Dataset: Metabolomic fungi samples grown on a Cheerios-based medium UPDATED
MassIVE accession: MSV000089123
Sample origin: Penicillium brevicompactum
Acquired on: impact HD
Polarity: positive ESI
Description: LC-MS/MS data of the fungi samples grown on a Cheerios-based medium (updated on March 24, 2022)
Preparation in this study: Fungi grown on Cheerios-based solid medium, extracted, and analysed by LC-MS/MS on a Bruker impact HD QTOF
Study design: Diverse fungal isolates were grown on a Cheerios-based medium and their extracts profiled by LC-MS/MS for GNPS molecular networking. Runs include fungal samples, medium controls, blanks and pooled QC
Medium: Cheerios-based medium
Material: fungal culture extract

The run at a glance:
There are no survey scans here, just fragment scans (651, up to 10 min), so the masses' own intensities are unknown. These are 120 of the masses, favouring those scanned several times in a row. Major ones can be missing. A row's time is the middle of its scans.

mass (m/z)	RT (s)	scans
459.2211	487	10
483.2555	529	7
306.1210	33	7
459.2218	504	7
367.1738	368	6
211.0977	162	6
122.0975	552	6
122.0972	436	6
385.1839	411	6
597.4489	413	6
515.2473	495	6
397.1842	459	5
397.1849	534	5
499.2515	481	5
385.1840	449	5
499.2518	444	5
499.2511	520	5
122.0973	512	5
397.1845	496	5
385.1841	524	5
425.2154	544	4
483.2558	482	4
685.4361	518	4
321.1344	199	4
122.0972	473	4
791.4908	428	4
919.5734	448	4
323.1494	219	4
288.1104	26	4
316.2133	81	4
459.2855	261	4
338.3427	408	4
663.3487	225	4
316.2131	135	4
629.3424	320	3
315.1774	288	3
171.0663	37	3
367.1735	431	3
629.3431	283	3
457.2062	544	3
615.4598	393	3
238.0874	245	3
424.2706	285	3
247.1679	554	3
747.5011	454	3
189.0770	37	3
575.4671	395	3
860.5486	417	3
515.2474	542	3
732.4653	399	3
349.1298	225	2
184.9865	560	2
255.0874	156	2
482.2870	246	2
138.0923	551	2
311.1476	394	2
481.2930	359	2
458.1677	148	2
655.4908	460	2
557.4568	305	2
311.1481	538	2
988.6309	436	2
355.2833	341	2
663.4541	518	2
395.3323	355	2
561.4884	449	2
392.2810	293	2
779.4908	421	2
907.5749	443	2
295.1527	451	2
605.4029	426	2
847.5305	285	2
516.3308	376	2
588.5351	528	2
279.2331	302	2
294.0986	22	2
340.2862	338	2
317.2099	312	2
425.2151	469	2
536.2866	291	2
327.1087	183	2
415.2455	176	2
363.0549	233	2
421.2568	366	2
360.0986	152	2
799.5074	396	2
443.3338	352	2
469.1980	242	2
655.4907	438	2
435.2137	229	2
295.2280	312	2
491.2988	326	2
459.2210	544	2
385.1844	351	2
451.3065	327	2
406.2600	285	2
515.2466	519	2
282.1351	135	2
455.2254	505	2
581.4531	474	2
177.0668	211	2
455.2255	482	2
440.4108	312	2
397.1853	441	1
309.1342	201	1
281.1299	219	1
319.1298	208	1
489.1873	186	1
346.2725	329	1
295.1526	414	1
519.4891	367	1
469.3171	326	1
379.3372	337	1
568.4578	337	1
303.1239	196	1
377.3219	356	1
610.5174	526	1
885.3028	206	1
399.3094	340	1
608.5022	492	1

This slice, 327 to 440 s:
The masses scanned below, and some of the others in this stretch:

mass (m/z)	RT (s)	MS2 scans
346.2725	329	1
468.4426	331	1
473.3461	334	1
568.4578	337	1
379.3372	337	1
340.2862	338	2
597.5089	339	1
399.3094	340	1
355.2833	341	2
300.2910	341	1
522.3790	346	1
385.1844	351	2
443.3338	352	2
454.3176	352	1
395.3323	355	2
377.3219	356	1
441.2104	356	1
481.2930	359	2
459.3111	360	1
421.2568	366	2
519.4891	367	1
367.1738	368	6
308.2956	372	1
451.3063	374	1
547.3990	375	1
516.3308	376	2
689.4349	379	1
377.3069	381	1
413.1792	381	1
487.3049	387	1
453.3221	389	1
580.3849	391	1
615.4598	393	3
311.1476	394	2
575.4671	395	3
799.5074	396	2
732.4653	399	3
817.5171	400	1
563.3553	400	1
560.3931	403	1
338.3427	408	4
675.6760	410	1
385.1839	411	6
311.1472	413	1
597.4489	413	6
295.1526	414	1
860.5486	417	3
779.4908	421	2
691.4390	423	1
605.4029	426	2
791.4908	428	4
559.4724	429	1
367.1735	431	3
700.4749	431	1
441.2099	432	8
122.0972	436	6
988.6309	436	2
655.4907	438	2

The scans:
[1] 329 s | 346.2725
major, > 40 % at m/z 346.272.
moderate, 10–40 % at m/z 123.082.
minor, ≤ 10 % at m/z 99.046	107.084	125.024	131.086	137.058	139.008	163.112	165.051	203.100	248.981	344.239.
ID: Probably NAE 18:2, C20H37NO2, as [M+Na]+. Another ion of the same compound would help confirm this.

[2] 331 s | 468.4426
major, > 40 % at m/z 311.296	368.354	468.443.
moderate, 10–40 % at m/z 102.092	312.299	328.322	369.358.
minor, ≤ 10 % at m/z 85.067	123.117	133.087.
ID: Assigned ions: 368.354 C23H46NO2+, 328.322 C20H42NO2+, 311.296 C20H39O2+, 102.092 C5H12NO+. [M+H]+ of C29H57NO3; a weak lead is CCCCCCCCCCCCCCCCCC(=O)OCCN1C(C)(C)CC(O)CC1(C)C or something close to it. Class: Fatty Acyls.

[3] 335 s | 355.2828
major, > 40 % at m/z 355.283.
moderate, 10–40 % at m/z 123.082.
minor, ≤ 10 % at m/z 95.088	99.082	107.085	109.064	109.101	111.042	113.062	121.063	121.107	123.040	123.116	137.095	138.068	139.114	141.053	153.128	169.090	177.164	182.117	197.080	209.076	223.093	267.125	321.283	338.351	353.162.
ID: Ion formula probably C21H39O4+. A better scan would help confirm this.

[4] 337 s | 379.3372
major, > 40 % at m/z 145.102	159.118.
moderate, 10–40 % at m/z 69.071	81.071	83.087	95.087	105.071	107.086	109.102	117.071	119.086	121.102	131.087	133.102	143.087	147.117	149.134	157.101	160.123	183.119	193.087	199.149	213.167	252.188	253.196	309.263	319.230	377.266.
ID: Fragments: 253.196 C19H25+, 159.118 C12H15+, 147.117 C11H15+, 145.102 C11H13+, 119.086 C9H11+, 107.086 C8H11+. Composition C28H43+; not identified further. Class: Steroids and steroid derivatives.

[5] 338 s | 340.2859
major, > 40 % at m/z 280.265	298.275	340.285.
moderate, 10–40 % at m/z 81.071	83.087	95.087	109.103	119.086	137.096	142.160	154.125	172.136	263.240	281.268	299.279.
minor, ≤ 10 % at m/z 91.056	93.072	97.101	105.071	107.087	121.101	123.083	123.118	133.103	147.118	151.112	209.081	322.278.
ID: Peaks explained: 298.275 C18H36NO2+, 280.265 C18H34NO+, 142.160 C9H20N+, 109.103 C8H13+. C20H38NO3+; most likely C20H37NO3 as [M+H]+. No structure assigned. Class: Fatty Acyls.

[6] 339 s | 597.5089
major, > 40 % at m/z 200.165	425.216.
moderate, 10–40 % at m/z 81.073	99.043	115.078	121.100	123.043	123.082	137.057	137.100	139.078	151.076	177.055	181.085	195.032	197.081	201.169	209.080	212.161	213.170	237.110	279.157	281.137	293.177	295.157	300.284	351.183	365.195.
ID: By mass alone: 139.078 C8H11O2+, 123.082 C8H11O+. No confident formula. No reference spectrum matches.

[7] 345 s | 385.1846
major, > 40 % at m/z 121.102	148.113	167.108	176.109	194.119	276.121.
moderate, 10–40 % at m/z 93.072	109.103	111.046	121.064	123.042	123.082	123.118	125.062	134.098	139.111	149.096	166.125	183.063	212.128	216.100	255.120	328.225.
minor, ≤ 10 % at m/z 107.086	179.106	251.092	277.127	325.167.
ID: By mass alone: 166.125 C10H16NO+, 148.113 C10H14N+, 134.098 C9H12N+, 121.102 C9H13+, 111.046 C6H7O2+. No confident formula. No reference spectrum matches.

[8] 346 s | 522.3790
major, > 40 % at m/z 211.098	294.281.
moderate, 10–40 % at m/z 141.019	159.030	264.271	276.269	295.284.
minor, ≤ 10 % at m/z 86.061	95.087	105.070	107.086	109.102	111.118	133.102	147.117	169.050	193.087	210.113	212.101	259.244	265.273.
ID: By mass alone: 95.087 C7H11+, 86.061 C4H8NO+. Tentative formulas, best first: C30H52NO6+, score 0.32. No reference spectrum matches.

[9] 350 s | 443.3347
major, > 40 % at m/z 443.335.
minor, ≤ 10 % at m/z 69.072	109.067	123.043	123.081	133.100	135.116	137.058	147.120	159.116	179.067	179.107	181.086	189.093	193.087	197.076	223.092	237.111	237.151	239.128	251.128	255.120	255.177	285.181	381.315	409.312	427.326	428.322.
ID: No confident formula. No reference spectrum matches.

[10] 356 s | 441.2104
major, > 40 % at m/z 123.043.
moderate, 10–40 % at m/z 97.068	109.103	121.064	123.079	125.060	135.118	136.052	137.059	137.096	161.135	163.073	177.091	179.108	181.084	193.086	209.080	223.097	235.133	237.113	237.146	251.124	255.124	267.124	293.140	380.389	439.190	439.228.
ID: Ion formula probably C22H33O9+. A better scan would help confirm this.

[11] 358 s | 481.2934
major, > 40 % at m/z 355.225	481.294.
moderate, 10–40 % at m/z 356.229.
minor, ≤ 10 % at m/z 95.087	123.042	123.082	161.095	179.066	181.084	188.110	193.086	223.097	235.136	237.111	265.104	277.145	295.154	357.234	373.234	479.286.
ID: Fragments: 355.225 C21H32NaO3+, 181.084 C8H14NaO3+. C28H42NaO5+; most likely C28H42O5 as [M+Na]+. No structure assigned.

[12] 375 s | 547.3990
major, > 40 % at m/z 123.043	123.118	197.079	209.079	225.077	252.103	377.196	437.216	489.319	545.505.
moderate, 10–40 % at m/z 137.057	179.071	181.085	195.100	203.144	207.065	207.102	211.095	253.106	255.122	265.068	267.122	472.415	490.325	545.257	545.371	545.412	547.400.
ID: By mass alone: 123.118 C9H15+. No confident formula. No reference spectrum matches.

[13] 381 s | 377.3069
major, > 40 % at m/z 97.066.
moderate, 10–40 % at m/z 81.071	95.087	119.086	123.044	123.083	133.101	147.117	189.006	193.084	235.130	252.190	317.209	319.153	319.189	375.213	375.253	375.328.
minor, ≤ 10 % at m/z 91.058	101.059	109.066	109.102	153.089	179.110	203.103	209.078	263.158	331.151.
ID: Assigned ions: 97.066 C6H9O+, 95.087 C7H11+, 81.071 C6H9+. Ion formula probably C24H41O3+.

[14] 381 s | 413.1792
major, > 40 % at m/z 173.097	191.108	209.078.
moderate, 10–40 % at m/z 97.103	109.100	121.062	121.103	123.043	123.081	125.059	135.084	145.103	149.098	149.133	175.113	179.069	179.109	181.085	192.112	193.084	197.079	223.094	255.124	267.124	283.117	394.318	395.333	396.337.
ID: Precursor loses C6H10O4 to 267.124. By mass alone: 145.103 C11H13+, 97.103 C7H13+. Tentative formulas, best first: C18H30NaO9+, score 0.16. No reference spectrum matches.

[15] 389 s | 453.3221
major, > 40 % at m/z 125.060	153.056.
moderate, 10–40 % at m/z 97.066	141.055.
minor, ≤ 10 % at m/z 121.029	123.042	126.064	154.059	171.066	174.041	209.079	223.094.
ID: Peaks explained: 153.056 C8H9O3+, 141.055 C7H9O3+, 125.060 C7H9O2+, 97.066 C6H9O+. Ion formula probably C26H45O6+.

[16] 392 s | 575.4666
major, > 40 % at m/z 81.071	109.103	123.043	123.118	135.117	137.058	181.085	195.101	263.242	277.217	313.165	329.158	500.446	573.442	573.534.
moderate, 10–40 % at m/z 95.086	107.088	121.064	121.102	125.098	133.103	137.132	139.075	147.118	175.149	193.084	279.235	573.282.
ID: Ion formula probably C36H63O5+. A better scan would help confirm this.

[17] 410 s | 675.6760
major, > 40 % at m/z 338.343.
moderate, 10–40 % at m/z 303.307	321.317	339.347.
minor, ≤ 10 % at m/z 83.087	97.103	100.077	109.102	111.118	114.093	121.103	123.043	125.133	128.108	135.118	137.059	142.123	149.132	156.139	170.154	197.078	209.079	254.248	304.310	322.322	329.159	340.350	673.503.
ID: Assigned ions: 338.343 C22H44NO+, 321.317 C22H41O+, 303.307 C22H39+, 149.132 C11H17+, 109.102 C8H13+, 83.087 C6H11+. Composition C44H87N2O2+; not identified further. Class: Fatty Acyls.

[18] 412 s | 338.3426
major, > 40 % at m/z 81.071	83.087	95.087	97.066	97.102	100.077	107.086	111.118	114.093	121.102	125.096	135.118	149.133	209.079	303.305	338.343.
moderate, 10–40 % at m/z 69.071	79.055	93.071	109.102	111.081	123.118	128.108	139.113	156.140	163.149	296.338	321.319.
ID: Fragment formulas: 135.118 C10H15+, 121.102 C9H13+, 114.093 C6H12NO+, 97.102 C7H13+, 97.066 C6H9O+, 95.087 C7H11+. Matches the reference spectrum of FA 22:1 amide: C22H43NO, ion [M+H]+. Class: fatty acid amide.

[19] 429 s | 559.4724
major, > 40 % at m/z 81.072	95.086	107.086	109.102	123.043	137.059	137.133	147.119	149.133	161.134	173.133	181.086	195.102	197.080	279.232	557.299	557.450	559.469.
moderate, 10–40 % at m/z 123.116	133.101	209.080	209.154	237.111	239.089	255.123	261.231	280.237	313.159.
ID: By mass alone: 147.119 C11H15+, 137.133 C10H17+, 109.102 C8H13+, 107.086 C8H11+, 95.086 C7H11+. No confident formula. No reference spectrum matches.

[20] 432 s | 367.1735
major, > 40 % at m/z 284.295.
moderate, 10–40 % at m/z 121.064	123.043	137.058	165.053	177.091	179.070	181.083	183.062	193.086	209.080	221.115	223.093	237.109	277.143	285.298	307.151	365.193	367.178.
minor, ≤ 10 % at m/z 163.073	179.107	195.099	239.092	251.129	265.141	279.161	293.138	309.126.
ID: Precursor loses C6H10O4 to 221.115. Ion formula probably C17H28NaO7+. This spectrum alone may not be enough to confirm it.

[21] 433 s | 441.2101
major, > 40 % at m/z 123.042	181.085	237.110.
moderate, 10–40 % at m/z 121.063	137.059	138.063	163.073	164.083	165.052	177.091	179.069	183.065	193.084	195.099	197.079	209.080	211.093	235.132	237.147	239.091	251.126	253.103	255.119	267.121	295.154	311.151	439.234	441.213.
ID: Precursor loses C6H10O4 to 295.154. C20H34NaO9+; most likely C20H34O9 as [M+Na]+. No structure assigned. A better scan would help confirm this.

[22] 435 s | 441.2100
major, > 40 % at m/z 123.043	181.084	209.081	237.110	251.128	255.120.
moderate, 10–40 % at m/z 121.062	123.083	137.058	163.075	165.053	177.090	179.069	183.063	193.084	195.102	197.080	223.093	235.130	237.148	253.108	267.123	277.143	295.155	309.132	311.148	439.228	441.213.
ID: C20H34NaO9+; most likely C20H34O9 as [M+Na]+. No structure assigned. A better scan would help confirm this.

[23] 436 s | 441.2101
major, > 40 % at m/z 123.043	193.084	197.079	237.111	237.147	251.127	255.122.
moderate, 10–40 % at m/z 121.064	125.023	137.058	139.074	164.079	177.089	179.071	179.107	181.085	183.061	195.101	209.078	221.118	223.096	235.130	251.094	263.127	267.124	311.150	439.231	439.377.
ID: C20H34NaO9+; most likely C20H34O9 as [M+Na]+. No structure assigned. A better scan would help confirm this.

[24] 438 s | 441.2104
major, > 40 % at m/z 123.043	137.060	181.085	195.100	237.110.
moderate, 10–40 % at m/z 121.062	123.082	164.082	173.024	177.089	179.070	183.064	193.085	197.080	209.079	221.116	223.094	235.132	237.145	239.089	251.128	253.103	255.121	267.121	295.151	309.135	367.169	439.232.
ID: Precursor loses C6H10O4 to 295.151. C20H34NaO9+; most likely C20H34O9 as [M+Na]+. No structure assigned. A better scan would help confirm this.

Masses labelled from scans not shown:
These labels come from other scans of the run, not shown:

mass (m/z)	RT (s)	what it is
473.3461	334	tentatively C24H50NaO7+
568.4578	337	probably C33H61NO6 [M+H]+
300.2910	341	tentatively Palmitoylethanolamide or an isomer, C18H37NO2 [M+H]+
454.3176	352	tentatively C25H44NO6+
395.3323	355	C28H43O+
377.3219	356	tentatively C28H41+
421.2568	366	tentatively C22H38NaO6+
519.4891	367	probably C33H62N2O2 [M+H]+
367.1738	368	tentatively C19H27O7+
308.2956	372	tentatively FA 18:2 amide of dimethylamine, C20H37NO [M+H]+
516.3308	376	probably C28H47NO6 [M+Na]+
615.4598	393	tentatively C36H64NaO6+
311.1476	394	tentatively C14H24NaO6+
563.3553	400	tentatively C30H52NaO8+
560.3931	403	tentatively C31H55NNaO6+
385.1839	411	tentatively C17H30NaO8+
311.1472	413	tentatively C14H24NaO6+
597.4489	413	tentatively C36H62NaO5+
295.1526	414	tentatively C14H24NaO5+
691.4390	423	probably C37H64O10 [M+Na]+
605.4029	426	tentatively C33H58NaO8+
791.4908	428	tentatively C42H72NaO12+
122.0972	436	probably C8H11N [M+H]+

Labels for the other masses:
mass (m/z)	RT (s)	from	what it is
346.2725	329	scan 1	likely NAE 18:2, C20H37NO2 [M+Na]+
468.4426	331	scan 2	tentatively CCCCCCCCCCCCCCCCCC(=O)OCCN1C(C)(C)CC(O)CC1(C)C or an isomer, C29H57NO3 [M+H]+, usually a lab contaminant
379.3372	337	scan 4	C28H43+
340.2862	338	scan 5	probably C20H37NO3 [M+H]+
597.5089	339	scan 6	unknown
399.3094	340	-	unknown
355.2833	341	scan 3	tentatively C21H39O4+
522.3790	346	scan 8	unknown
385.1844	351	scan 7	unknown
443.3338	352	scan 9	unknown
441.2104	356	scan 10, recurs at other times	tentatively C22H33O9+ (perhaps background, or a peak's tail)
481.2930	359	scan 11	probably C28H42O5 [M+Na]+
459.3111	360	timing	probably [M+H]+ of the molecule that gives 481.2930 (C28H42O5)
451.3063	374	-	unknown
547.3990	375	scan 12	unknown
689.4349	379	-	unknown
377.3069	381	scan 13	tentatively C24H41O3+
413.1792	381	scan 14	unknown
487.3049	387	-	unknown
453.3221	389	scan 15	tentatively C26H45O6+
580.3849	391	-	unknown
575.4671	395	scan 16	tentatively C36H63O5+
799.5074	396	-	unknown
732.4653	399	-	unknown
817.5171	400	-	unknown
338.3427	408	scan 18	putatively FA 22:1 amide, C22H43NO [M+H]+, usually a lab contaminant
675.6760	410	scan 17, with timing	probably [2M+H]+ of the molecule that gives 338.3427 (putatively FA 22:1 amide), usually a lab contaminant
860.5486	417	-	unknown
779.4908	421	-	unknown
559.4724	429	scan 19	unknown
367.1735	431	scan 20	tentatively C17H28NaO7+
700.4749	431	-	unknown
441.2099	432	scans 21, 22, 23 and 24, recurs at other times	probably C20H34O9 [M+Na]+ (perhaps background, or a peak's tail)
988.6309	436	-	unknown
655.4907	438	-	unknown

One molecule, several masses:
- At 359 s, 2 masses probably come from one molecule, C28H42O5: 481.2930 [M+Na]+ and 459.3111 [M+H]+.
- At 408 s, 2 masses probably come from one molecule, putatively FA 22:1 amide (C22H43NO), usually a lab contaminant: 338.3427 [M+H]+ and 675.6760 [2M+H]+.